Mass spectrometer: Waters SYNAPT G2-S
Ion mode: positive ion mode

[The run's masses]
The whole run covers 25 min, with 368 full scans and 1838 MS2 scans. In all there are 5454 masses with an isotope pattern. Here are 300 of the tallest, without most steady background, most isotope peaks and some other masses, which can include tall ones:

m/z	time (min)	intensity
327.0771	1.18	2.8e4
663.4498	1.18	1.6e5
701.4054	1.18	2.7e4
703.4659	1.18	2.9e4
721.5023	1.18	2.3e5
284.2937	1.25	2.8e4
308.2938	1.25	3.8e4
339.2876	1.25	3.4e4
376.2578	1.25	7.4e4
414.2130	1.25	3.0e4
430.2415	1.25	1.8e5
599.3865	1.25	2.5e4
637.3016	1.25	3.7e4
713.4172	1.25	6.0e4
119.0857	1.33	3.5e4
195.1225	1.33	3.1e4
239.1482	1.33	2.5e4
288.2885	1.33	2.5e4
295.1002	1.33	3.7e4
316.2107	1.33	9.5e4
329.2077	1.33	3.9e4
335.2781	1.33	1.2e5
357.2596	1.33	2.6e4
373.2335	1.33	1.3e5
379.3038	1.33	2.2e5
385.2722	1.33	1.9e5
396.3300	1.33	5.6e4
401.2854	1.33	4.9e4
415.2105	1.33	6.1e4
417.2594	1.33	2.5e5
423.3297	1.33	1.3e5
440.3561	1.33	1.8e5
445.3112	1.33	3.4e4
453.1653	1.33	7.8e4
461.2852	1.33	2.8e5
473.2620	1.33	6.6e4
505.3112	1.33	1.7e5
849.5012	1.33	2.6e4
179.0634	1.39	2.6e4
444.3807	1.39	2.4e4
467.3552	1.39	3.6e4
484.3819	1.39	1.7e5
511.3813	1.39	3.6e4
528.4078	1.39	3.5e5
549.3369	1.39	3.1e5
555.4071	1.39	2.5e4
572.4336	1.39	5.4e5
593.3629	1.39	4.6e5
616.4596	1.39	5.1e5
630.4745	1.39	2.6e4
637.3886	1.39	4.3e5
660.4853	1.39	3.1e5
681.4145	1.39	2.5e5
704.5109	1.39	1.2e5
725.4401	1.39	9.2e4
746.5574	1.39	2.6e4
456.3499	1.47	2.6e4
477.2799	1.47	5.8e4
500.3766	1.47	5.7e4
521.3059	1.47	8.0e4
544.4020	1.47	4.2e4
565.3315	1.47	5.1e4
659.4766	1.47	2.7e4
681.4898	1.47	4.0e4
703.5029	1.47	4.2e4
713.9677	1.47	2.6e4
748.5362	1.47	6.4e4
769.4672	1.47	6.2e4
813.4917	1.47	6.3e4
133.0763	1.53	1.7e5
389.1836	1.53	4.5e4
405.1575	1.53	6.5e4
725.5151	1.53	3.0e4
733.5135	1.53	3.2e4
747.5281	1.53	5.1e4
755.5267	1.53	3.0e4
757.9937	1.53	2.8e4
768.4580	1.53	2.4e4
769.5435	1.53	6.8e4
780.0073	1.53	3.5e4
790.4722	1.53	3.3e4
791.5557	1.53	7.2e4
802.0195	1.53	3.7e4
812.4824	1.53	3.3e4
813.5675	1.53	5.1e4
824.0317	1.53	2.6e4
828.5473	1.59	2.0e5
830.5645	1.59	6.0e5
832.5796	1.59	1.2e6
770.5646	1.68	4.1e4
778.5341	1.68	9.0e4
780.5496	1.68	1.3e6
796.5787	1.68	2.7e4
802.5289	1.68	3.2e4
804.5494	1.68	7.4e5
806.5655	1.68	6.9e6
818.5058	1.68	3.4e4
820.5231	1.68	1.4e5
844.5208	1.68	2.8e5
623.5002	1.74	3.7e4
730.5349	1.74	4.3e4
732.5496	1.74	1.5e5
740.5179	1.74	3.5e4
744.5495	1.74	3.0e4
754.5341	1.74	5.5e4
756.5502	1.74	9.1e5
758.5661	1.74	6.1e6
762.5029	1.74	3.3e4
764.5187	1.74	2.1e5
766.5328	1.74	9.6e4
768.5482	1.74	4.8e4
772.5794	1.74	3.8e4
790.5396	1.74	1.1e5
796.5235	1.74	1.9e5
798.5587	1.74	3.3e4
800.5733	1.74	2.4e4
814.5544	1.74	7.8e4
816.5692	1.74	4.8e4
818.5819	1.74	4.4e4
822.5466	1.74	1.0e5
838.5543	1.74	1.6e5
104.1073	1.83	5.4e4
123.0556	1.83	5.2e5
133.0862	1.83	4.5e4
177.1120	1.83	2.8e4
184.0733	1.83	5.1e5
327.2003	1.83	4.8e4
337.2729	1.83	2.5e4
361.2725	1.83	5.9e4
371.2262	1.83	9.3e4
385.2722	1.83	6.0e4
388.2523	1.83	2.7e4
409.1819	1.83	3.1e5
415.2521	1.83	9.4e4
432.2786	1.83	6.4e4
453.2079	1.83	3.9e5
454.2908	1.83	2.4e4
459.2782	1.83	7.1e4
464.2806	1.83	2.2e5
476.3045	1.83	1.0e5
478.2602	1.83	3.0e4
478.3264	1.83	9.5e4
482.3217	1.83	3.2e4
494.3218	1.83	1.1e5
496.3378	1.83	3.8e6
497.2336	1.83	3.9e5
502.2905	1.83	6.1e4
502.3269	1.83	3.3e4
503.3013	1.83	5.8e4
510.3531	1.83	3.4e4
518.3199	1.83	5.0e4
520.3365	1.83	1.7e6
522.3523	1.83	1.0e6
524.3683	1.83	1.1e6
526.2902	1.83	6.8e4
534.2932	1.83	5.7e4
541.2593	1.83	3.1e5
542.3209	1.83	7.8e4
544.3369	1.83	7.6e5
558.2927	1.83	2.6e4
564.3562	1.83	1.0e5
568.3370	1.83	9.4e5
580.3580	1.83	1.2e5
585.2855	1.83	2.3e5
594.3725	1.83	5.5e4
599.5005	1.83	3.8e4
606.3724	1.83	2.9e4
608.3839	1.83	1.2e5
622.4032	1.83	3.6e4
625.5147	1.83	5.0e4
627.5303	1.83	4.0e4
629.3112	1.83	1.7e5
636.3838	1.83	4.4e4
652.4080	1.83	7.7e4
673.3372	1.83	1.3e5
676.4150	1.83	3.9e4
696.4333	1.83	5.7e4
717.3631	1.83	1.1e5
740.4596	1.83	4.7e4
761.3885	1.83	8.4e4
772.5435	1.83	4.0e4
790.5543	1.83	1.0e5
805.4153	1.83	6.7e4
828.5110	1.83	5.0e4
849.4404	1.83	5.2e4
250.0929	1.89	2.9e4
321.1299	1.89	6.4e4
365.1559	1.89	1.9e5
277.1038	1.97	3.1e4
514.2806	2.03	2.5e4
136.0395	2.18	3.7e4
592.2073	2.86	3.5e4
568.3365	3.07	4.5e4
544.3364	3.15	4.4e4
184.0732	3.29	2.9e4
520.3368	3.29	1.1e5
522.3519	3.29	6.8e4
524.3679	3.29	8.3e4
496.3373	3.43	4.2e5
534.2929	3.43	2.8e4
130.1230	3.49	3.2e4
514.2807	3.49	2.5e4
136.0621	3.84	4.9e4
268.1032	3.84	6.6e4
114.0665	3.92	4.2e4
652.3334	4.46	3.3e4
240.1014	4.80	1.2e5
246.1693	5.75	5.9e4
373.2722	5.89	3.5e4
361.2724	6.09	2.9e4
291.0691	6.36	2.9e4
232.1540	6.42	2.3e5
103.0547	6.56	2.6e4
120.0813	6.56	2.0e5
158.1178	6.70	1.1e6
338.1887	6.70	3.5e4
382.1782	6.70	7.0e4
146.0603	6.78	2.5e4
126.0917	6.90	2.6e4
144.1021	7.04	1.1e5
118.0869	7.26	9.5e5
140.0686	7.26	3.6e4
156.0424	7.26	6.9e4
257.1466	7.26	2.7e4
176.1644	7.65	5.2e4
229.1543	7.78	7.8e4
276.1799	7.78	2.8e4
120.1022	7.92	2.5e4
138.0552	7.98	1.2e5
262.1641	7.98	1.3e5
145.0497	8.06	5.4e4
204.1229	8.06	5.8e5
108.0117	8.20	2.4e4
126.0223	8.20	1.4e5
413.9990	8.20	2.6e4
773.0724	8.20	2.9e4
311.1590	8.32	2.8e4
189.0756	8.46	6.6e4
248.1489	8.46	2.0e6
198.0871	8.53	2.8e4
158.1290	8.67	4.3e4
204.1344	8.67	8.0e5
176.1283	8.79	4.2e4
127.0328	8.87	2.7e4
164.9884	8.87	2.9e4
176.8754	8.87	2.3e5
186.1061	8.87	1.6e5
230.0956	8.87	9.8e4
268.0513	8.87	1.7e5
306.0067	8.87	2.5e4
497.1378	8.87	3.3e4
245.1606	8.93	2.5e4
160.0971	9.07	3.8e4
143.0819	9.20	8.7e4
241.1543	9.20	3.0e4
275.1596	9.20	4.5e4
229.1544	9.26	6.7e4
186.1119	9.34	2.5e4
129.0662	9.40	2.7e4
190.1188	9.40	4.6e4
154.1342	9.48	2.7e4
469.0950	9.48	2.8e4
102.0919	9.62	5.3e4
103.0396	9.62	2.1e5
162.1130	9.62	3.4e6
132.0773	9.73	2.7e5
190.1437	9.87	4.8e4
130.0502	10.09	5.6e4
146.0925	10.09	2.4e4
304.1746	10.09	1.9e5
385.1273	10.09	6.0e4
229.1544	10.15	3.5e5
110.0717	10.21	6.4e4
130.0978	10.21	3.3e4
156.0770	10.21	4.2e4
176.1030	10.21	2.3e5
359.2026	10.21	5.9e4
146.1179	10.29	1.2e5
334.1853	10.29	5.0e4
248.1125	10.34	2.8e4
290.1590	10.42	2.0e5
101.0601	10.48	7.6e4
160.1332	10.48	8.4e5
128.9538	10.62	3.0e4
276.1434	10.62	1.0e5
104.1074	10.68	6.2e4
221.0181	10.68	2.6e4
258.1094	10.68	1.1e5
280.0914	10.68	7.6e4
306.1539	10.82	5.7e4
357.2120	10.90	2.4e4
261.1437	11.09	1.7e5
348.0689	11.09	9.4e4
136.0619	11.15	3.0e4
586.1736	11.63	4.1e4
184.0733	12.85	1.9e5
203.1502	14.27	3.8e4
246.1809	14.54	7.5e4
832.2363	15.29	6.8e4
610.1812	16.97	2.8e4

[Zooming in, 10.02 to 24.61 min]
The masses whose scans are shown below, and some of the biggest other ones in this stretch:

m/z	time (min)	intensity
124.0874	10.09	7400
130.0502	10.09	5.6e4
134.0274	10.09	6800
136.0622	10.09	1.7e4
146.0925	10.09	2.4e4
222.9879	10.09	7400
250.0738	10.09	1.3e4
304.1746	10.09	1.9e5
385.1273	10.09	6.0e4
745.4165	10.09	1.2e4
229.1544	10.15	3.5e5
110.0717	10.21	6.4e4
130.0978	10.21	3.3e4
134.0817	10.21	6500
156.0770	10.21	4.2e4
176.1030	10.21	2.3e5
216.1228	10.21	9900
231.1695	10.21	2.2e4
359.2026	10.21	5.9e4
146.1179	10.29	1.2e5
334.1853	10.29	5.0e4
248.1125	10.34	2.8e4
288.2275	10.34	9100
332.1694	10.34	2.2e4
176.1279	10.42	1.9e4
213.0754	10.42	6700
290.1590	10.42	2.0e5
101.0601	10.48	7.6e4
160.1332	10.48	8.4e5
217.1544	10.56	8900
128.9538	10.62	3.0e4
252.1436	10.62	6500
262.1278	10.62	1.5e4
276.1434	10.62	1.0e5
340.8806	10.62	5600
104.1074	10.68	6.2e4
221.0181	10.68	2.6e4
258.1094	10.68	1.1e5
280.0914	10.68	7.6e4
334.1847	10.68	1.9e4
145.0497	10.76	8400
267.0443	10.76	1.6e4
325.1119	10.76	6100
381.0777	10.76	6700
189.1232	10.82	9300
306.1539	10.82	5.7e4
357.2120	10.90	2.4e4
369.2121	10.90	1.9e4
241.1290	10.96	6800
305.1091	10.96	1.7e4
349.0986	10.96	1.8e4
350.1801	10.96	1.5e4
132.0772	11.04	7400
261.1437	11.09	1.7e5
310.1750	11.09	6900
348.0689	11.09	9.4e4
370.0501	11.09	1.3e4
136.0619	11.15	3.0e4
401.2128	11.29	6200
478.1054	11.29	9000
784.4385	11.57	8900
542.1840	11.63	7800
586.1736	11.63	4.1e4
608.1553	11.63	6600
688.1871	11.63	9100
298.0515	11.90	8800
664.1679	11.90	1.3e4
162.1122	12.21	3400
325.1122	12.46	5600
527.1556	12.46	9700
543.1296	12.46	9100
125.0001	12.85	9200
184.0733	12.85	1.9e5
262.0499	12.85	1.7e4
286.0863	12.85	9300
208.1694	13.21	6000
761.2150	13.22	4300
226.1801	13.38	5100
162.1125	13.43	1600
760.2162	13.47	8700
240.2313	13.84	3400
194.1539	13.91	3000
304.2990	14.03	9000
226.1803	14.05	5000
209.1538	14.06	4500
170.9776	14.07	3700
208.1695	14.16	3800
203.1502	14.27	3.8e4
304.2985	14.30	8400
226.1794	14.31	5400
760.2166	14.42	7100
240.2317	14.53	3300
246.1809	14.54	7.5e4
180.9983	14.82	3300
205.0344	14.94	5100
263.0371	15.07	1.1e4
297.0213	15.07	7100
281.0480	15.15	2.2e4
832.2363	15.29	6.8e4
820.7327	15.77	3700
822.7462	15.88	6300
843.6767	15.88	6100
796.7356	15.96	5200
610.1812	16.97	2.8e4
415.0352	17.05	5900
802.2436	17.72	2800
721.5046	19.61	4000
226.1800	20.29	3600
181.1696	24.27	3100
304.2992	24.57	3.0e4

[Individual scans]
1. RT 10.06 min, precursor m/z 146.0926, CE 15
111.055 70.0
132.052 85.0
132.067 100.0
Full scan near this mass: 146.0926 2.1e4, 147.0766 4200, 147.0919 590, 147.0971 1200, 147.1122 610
Ion formula probably C5H12N3O2+. Much of the strong signal is not assigned to this ion.

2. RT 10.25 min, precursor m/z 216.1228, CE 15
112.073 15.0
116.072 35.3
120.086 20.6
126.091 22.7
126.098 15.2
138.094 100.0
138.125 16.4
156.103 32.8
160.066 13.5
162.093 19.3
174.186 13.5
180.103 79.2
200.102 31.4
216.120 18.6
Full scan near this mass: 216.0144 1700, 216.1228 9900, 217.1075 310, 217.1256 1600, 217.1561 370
Ion formula probably C10H18NO4+.

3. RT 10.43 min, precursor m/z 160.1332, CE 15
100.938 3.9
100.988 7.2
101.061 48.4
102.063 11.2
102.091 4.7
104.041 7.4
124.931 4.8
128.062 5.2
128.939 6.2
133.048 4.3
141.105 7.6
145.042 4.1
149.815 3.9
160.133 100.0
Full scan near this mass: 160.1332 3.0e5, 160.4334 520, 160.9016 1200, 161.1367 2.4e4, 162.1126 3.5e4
Composition C8H18NO2+; not identified further.
Assigned peaks:
- 101.061 = C5H9O2+ (loss of C3H9N)
- 102.091 = C5H12NO+ (loss of C3H6O)
- 160.133 = C8H18NO2+ precursor

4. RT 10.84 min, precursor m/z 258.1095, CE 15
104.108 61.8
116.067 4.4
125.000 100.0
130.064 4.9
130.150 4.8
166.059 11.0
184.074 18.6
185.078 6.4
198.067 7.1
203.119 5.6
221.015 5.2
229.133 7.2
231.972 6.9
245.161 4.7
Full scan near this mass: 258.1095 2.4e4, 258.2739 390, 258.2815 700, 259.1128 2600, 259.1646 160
Composition C8H21NO6P+; not identified further.
Assigned peaks:
- 104.108 = C5H14NO+
- 125.000 = C2H6O4P+
- 184.074 = C5H15NO4P+ (loss of C3H6O2)

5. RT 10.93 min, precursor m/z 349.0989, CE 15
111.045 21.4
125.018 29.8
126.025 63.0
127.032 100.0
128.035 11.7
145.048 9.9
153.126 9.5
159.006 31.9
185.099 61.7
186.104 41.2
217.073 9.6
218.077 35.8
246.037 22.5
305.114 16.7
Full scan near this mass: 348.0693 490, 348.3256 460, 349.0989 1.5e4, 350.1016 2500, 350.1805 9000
Fragments with one fitting formula: 111.045 C6H7O2+. Formula candidates: C12H21N4O4S2+, score 0.19.

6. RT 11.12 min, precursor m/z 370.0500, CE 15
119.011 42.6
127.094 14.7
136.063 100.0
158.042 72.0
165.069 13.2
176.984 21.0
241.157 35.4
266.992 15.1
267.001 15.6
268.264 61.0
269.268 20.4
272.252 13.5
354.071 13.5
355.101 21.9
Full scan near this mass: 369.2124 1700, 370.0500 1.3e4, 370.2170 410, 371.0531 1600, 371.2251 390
Composition C10H14N5NaO7P+; not identified further. This ion alone may not settle the call.

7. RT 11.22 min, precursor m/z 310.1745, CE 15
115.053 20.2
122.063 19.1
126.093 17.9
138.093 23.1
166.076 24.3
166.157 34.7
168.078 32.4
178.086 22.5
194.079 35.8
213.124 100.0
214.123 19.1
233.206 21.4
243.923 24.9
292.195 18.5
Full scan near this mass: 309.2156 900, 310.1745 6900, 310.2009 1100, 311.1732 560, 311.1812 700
No annotation.

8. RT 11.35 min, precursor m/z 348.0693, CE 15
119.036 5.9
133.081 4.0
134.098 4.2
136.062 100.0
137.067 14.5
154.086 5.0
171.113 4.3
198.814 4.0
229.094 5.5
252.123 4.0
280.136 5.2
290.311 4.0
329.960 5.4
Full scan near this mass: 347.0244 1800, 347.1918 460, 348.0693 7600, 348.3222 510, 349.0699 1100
Composition C10H15N5O7P+; not identified further. Likely class: Purine nucleotides.
Assigned peaks:
- 171.113 = C8H15N2O2+
- 229.094 = C8H13N4O4+

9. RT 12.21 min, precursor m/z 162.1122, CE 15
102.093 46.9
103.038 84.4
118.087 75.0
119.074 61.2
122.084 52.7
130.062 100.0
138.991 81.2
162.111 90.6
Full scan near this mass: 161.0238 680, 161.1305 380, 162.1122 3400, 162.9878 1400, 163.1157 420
Composition C7H16NO3+; not identified further.
Assigned peaks:
- 102.093 = C5H12NO+ (loss of C2H4O2)
- 103.038 = C4H7O3+ (loss of C3H9N)
- 118.087 = C5H12NO2+ (loss of C2H4O)
- 162.111 = C7H16NO3+ precursor

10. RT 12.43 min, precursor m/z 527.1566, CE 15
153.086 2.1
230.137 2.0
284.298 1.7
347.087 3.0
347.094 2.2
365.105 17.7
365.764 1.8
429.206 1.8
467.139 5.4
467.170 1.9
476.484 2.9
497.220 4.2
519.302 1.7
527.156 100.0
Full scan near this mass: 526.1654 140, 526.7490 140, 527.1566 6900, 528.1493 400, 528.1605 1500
Composition C18H32NaO16+; not identified further. Likely class: Organooxygen compounds.
Assigned peaks:
- 347.094 = C12H20NaO10+
- 365.105 = C12H22NaO11+
- 527.156 = C18H32NaO16+ precursor

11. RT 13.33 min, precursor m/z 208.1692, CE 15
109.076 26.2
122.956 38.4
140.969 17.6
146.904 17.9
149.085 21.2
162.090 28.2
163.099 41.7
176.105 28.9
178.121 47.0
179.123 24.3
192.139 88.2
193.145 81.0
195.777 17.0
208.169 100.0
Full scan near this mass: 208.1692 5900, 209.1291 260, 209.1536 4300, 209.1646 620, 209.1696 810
C13H22NO+; most likely C13H21NO as [M+H]+. No structure assigned. Much of the strong signal is not assigned to this ion.

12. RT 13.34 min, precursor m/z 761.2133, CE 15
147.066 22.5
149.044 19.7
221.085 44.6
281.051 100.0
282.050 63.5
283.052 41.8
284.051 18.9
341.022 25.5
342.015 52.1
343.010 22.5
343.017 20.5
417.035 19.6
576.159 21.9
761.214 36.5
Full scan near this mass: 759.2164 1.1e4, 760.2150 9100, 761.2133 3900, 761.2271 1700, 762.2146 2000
Reads as siloxane background ion. A better scan would help confirm this. The spectrum may be mixed.

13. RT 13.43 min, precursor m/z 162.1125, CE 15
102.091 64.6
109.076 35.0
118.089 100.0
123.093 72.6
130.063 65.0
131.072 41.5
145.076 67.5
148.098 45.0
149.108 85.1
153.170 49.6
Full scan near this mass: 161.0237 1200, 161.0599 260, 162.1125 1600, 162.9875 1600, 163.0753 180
Ion formula probably C7H16NO3+. A better scan would help confirm this. Much of the strong signal is not assigned to this ion. The spectrum may be mixed.

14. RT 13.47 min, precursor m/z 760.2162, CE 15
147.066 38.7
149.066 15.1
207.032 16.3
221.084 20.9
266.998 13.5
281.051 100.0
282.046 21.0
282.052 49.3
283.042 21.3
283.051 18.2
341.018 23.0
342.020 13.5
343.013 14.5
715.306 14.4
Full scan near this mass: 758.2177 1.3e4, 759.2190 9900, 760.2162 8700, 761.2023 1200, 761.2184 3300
Reads as siloxane background ion.

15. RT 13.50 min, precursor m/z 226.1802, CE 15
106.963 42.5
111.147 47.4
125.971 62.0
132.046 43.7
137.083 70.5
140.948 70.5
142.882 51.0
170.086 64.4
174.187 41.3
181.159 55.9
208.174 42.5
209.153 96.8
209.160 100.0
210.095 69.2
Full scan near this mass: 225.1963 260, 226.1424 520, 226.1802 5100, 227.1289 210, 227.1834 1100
Ion formula probably C13H24NO2+. Much of the strong signal is not assigned to this ion.

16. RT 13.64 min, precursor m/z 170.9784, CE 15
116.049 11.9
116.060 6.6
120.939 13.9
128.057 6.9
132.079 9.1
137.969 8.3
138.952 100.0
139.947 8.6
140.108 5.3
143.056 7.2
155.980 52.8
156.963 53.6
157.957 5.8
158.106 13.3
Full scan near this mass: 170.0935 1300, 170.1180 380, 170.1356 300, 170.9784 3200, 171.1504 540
Reads as inorganic or metal-containing ion.

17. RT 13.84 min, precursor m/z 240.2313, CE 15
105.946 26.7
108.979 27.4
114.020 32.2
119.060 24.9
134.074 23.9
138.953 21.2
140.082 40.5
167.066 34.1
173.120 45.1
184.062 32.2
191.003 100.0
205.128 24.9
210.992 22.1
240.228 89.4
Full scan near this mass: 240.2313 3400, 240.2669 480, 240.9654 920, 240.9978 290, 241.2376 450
Unknown.

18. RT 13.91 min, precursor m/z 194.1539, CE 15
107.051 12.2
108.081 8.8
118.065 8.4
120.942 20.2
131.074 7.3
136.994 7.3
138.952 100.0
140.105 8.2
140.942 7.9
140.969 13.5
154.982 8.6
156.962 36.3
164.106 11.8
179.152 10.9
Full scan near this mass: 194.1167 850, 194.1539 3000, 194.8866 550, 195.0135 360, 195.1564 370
Fragments with one fitting formula: 108.081 C7H10N+.

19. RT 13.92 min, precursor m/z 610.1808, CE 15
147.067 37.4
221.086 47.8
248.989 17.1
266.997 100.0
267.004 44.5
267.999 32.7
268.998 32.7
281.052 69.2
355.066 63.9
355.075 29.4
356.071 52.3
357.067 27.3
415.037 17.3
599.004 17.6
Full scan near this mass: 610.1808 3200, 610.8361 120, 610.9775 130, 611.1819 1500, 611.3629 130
Reads as siloxane background ion. A better scan would help confirm this.

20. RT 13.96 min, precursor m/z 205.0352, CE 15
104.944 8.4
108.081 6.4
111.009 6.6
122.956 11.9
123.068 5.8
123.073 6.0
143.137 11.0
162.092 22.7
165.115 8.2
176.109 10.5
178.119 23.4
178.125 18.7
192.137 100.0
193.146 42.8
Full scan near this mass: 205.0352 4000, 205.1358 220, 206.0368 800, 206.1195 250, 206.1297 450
No confident match or formula.

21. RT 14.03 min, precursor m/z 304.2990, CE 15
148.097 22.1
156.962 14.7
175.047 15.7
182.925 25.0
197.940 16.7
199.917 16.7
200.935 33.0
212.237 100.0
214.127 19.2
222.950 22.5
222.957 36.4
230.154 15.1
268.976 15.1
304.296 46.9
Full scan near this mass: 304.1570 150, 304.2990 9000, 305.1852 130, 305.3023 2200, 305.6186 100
Tentatively Benzododecinium, CCCCCCCCCCCC[N+](C)(C)Cc1ccccc1 or a related isomer (C21H38N, [M]+). Much of the strong signal is not assigned to this ion.

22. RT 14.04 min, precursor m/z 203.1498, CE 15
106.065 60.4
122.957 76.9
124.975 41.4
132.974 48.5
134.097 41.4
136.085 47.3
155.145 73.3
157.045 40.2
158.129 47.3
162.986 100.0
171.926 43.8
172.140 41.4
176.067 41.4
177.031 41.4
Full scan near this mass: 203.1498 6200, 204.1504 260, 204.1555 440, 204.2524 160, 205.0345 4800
Precursor loses CH3NO to 158.129.

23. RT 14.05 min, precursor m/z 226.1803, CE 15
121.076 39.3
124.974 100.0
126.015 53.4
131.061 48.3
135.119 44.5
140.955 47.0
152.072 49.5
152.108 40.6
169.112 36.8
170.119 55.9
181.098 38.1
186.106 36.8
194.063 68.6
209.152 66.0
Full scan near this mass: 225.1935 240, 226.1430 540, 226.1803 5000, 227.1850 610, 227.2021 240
Ion formula probably C13H24NO2+. A better scan would help confirm this. Much of the strong signal is not assigned to this ion.

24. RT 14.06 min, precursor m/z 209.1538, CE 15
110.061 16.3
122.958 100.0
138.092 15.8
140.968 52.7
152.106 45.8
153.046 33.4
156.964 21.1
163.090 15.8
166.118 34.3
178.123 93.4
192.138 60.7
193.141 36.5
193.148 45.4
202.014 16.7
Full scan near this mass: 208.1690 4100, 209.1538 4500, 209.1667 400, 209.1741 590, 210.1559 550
Unassigned.

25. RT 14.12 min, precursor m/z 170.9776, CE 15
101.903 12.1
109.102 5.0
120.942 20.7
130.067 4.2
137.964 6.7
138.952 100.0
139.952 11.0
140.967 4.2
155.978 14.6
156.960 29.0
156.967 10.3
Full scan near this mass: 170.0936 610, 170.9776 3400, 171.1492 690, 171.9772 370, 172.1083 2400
Reads as inorganic or metal-containing ion. The spectrum may be mixed.

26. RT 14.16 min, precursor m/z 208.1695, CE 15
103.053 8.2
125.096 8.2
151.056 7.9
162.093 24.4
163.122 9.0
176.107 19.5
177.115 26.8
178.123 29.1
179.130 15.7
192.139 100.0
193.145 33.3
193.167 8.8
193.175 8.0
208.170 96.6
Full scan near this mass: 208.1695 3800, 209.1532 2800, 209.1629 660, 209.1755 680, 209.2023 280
C13H22NO+; most likely C13H21NO as [M+H]+. No structure assigned. A better scan would help confirm this.
Assigned peaks:
- 103.053 = C8H7+
- 125.096 = C8H13O+ (loss of C5H9N)
- 178.123 = C11H16NO+ (loss of C2H6)
- 179.130 = C11H17NO+•
- 192.139 = C12H18NO+ (loss of CH4)
- 208.170 = C13H22NO+ precursor

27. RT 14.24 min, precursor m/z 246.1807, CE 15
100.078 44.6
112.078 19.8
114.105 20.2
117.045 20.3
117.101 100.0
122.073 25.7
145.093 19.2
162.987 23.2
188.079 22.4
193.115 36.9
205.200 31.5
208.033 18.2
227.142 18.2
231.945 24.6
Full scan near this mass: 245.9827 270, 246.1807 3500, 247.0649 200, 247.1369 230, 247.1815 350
Fragments with one fitting formula: 117.101 C5H13N2O+.

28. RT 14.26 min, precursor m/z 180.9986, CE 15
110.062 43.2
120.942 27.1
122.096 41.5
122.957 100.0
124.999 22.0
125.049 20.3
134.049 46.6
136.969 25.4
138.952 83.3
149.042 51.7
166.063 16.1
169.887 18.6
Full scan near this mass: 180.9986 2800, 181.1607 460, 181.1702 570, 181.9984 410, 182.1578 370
Precursor loses C3H6 to 138.952. The spectrum may be mixed.

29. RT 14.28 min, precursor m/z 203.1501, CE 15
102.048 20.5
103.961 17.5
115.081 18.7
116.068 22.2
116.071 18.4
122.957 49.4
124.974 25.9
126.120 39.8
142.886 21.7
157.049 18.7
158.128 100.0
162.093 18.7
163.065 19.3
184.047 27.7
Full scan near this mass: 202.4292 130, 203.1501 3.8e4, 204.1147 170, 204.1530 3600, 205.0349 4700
Ion formula probably C8H19N4O2+. This spectrum alone may not be enough to confirm it. Much of the strong signal is not assigned to this ion.

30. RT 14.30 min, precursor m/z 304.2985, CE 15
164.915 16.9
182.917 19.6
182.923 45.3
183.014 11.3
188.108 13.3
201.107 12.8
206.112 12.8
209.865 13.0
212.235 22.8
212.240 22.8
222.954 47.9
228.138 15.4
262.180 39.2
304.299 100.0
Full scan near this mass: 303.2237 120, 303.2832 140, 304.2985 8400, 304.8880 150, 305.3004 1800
Ion formula probably C21H38N+. A better scan would help confirm this. Much of the strong signal is not assigned to this ion.

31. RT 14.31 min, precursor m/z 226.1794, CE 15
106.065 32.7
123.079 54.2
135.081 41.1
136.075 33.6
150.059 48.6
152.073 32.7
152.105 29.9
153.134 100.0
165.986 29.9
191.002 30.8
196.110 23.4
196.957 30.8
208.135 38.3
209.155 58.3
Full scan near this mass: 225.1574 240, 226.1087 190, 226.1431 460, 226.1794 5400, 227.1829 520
Ion formula probably C13H24NO2+. Much of the strong signal is not assigned to this ion.

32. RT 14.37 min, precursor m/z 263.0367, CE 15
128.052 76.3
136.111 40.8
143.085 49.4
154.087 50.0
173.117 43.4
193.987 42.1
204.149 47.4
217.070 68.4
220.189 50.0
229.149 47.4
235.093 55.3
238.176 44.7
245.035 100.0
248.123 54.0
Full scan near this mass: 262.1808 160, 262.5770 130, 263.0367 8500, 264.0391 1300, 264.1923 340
Unknown.

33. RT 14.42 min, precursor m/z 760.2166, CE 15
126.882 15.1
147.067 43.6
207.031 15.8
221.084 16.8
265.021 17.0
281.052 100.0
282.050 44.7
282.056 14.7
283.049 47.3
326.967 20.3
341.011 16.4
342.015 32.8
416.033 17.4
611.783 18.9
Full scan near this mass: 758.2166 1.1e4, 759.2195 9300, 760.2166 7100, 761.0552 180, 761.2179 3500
Reads as siloxane background ion.

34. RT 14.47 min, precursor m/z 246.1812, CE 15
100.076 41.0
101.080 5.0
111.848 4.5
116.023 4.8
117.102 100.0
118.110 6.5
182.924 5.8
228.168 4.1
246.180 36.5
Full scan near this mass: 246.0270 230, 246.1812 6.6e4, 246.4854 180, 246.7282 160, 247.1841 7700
Formula candidates: C11H24N3O3+, score 0.66. Top candidate: [M+H]+ of C11H23N3O3. Assuming C11H24N3O3+: peaks explained: 117.102 C5H13N2O+, 100.076 C5H10NO+.

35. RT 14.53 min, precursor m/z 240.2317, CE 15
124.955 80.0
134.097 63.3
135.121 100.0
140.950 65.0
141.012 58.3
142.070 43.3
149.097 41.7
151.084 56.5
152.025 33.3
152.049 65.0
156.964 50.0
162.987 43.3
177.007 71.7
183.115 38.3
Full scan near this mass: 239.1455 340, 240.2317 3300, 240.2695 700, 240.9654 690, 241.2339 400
Not annotated.

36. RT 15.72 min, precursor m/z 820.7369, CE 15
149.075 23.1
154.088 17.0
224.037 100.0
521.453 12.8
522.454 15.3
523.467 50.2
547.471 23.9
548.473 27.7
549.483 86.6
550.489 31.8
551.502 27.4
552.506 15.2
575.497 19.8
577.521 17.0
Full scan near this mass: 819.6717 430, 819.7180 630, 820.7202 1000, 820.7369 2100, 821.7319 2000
Composition C51H98NO6+; not identified further. A better scan would help confirm this. The spectrum may be mixed.

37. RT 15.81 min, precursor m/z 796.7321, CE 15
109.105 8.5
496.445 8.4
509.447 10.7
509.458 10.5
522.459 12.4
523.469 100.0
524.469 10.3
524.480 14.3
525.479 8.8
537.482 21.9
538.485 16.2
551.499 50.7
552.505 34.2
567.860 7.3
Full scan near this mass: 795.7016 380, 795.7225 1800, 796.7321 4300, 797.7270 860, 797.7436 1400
Level 3: TG 46:0 | C49H94O6 | [M+NH4]+. Only the total of carbons and double bonds is known.
Assigned peaks:
- 509.458 = C32H61O4+
- 538.485 = C33H64NO4+

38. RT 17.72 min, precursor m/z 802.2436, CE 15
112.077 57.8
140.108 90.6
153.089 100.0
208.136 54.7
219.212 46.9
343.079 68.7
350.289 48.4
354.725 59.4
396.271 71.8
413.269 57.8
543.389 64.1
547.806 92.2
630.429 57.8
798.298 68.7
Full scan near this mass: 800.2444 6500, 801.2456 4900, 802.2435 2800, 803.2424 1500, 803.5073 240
Fragments with one fitting formula: 140.108 C8H14NO+, 112.077 C6H10NO+.

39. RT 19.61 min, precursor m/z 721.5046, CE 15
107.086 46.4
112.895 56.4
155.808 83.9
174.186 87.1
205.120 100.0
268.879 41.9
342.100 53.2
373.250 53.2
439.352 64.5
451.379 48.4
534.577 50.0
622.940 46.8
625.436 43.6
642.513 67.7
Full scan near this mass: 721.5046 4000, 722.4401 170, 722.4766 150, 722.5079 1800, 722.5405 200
Fragments with one fitting formula: 174.186 C10H24NO+, 107.086 C8H11+.

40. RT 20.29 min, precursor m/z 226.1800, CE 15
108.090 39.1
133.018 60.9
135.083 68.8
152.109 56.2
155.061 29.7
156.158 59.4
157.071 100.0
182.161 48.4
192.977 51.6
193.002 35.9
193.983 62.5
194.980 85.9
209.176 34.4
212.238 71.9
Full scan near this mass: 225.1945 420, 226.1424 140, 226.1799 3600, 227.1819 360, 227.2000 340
Composition C13H24NO2+; not identified further. A better scan would help confirm this. Much of the strong signal is not assigned to this ion.

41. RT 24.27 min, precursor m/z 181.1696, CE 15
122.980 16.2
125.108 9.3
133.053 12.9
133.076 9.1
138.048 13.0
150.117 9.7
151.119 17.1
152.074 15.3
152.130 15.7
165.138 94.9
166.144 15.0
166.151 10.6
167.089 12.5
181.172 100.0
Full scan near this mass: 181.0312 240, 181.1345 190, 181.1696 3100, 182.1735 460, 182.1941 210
Fragments with one fitting formula: 165.138 C10H17N2+, 125.108 C7H13N2+. Formula candidates: C11H21N2+, score 0.28.

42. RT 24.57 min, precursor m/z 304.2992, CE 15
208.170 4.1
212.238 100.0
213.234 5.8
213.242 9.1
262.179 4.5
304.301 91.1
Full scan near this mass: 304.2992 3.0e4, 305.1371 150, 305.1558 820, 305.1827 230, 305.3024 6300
Composition C21H38N+; not identified further. Likely class: Benzene and substituted derivatives.
Assigned peaks:
- 212.238 = C14H30N+ (loss of C7H8)
- 304.301 = C21H38N+ precursor
Ranked candidates for C21H38N [M]+:
- Benzododecinium, CCCCCCCCCCCC[N+](C)(C)Cc1ccccc1 (0.26)
- not listed (0.74)

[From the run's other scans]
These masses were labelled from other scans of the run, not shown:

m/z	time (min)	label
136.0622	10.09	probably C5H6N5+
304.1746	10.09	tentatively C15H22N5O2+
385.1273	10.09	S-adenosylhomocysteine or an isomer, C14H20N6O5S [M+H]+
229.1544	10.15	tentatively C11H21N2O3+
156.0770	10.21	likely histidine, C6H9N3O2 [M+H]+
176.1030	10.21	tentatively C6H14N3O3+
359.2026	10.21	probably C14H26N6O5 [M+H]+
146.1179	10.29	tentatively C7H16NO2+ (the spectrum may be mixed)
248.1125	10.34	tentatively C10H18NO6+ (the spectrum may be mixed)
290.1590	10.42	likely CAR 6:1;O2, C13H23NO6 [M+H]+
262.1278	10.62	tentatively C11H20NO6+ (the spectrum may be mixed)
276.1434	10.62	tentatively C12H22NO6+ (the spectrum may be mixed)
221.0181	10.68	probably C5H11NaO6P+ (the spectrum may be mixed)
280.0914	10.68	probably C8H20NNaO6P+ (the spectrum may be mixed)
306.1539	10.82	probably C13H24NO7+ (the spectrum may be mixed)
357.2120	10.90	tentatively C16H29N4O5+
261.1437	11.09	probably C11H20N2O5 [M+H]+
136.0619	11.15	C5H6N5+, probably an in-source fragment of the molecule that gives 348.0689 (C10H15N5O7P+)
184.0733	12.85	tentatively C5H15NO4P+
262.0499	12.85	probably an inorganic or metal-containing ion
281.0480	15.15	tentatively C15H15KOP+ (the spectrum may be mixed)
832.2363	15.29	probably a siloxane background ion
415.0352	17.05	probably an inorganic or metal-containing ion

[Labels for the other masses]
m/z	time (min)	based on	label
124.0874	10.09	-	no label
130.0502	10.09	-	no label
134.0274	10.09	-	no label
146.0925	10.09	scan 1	tentatively C5H12N3O2+ (the spectrum may be mixed)
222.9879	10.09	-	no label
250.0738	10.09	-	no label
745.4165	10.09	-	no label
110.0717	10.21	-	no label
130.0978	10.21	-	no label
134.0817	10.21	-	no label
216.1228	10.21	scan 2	tentatively C10H18NO4+
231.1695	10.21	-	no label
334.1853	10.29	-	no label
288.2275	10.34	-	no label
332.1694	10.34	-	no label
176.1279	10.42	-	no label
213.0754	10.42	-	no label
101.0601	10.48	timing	probably an in-source fragment of the molecule that gives 160.1332 (C8H18NO2+)
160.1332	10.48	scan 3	C8H18NO2+
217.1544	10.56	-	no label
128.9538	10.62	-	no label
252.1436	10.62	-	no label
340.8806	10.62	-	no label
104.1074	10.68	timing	probably an in-source fragment of the molecule that gives 258.1094 (C8H21NO6P+)
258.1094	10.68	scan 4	C8H21NO6P+
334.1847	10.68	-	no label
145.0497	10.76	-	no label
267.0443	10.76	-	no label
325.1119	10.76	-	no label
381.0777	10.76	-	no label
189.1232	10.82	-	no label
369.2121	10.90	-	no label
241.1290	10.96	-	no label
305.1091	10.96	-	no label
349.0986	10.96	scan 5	no label
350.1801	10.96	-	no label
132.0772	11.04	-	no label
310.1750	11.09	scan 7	no label
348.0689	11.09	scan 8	C10H15N5O7P+
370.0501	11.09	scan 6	probably C10H14N5NaO7P+
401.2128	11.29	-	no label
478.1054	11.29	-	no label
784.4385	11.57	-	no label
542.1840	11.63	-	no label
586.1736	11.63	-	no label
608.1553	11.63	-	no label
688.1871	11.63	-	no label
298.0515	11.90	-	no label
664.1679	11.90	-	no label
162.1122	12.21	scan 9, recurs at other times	C7H16NO3+ (perhaps background, or a peak's tail)
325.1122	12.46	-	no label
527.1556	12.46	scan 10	C18H32NaO16+
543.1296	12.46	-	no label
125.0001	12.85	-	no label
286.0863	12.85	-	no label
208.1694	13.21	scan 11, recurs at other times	probably C13H21NO [M+H]+ (the spectrum may be mixed) (perhaps background, or a peak's tail)
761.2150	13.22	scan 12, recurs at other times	probably a siloxane background ion (perhaps background, or a peak's tail)
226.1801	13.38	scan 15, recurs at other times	tentatively C13H24NO2+ (the spectrum may be mixed) (perhaps background, or a peak's tail)
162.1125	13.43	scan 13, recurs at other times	tentatively C7H16NO3+ (the spectrum may be mixed) (perhaps background, or a peak's tail)
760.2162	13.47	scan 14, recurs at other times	probably a siloxane background ion (perhaps background, or a peak's tail)
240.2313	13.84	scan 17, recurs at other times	no label (perhaps background, or a peak's tail)
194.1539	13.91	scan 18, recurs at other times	no label (perhaps background, or a peak's tail)
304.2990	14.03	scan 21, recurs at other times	tentatively Benzododecinium or an isomer, C21H38N [M]+ (the spectrum may be mixed), usually a lab contaminant (perhaps background, or a peak's tail)
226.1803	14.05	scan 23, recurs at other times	tentatively C13H24NO2+ (the spectrum may be mixed) (perhaps background, or a peak's tail)
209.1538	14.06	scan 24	no label
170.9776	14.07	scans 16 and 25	probably an inorganic or metal-containing ion
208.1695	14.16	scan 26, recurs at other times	probably C13H21NO [M+H]+ (perhaps background, or a peak's tail)
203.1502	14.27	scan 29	tentatively C8H19N4O2+ (the spectrum may be mixed)
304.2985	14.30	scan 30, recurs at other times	tentatively C21H38N+ (the spectrum may be mixed) (perhaps background, or a peak's tail)
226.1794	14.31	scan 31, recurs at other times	tentatively C13H24NO2+ (the spectrum may be mixed) (perhaps background, or a peak's tail)
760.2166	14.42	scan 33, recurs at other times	probably a siloxane background ion (perhaps background, or a peak's tail)
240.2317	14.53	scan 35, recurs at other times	no label (perhaps background, or a peak's tail)
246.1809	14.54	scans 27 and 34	no label
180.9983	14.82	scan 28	no label
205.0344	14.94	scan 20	no label
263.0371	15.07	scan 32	no label
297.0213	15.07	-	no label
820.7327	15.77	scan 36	probably C51H98NO6+ (the spectrum may be mixed)
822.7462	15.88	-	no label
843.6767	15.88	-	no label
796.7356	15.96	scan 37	TG 46:0, C49H94O6 [M+NH4]+
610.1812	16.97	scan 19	probably a siloxane background ion
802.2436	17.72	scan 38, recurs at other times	no label (perhaps background, or a peak's tail)
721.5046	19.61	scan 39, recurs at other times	no label (perhaps background, or a peak's tail)
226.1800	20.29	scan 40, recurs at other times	probably C13H24NO2+ (the spectrum may be mixed) (perhaps background, or a peak's tail)
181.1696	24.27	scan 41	no label
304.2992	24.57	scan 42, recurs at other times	C21H38N+ (perhaps background, or a peak's tail)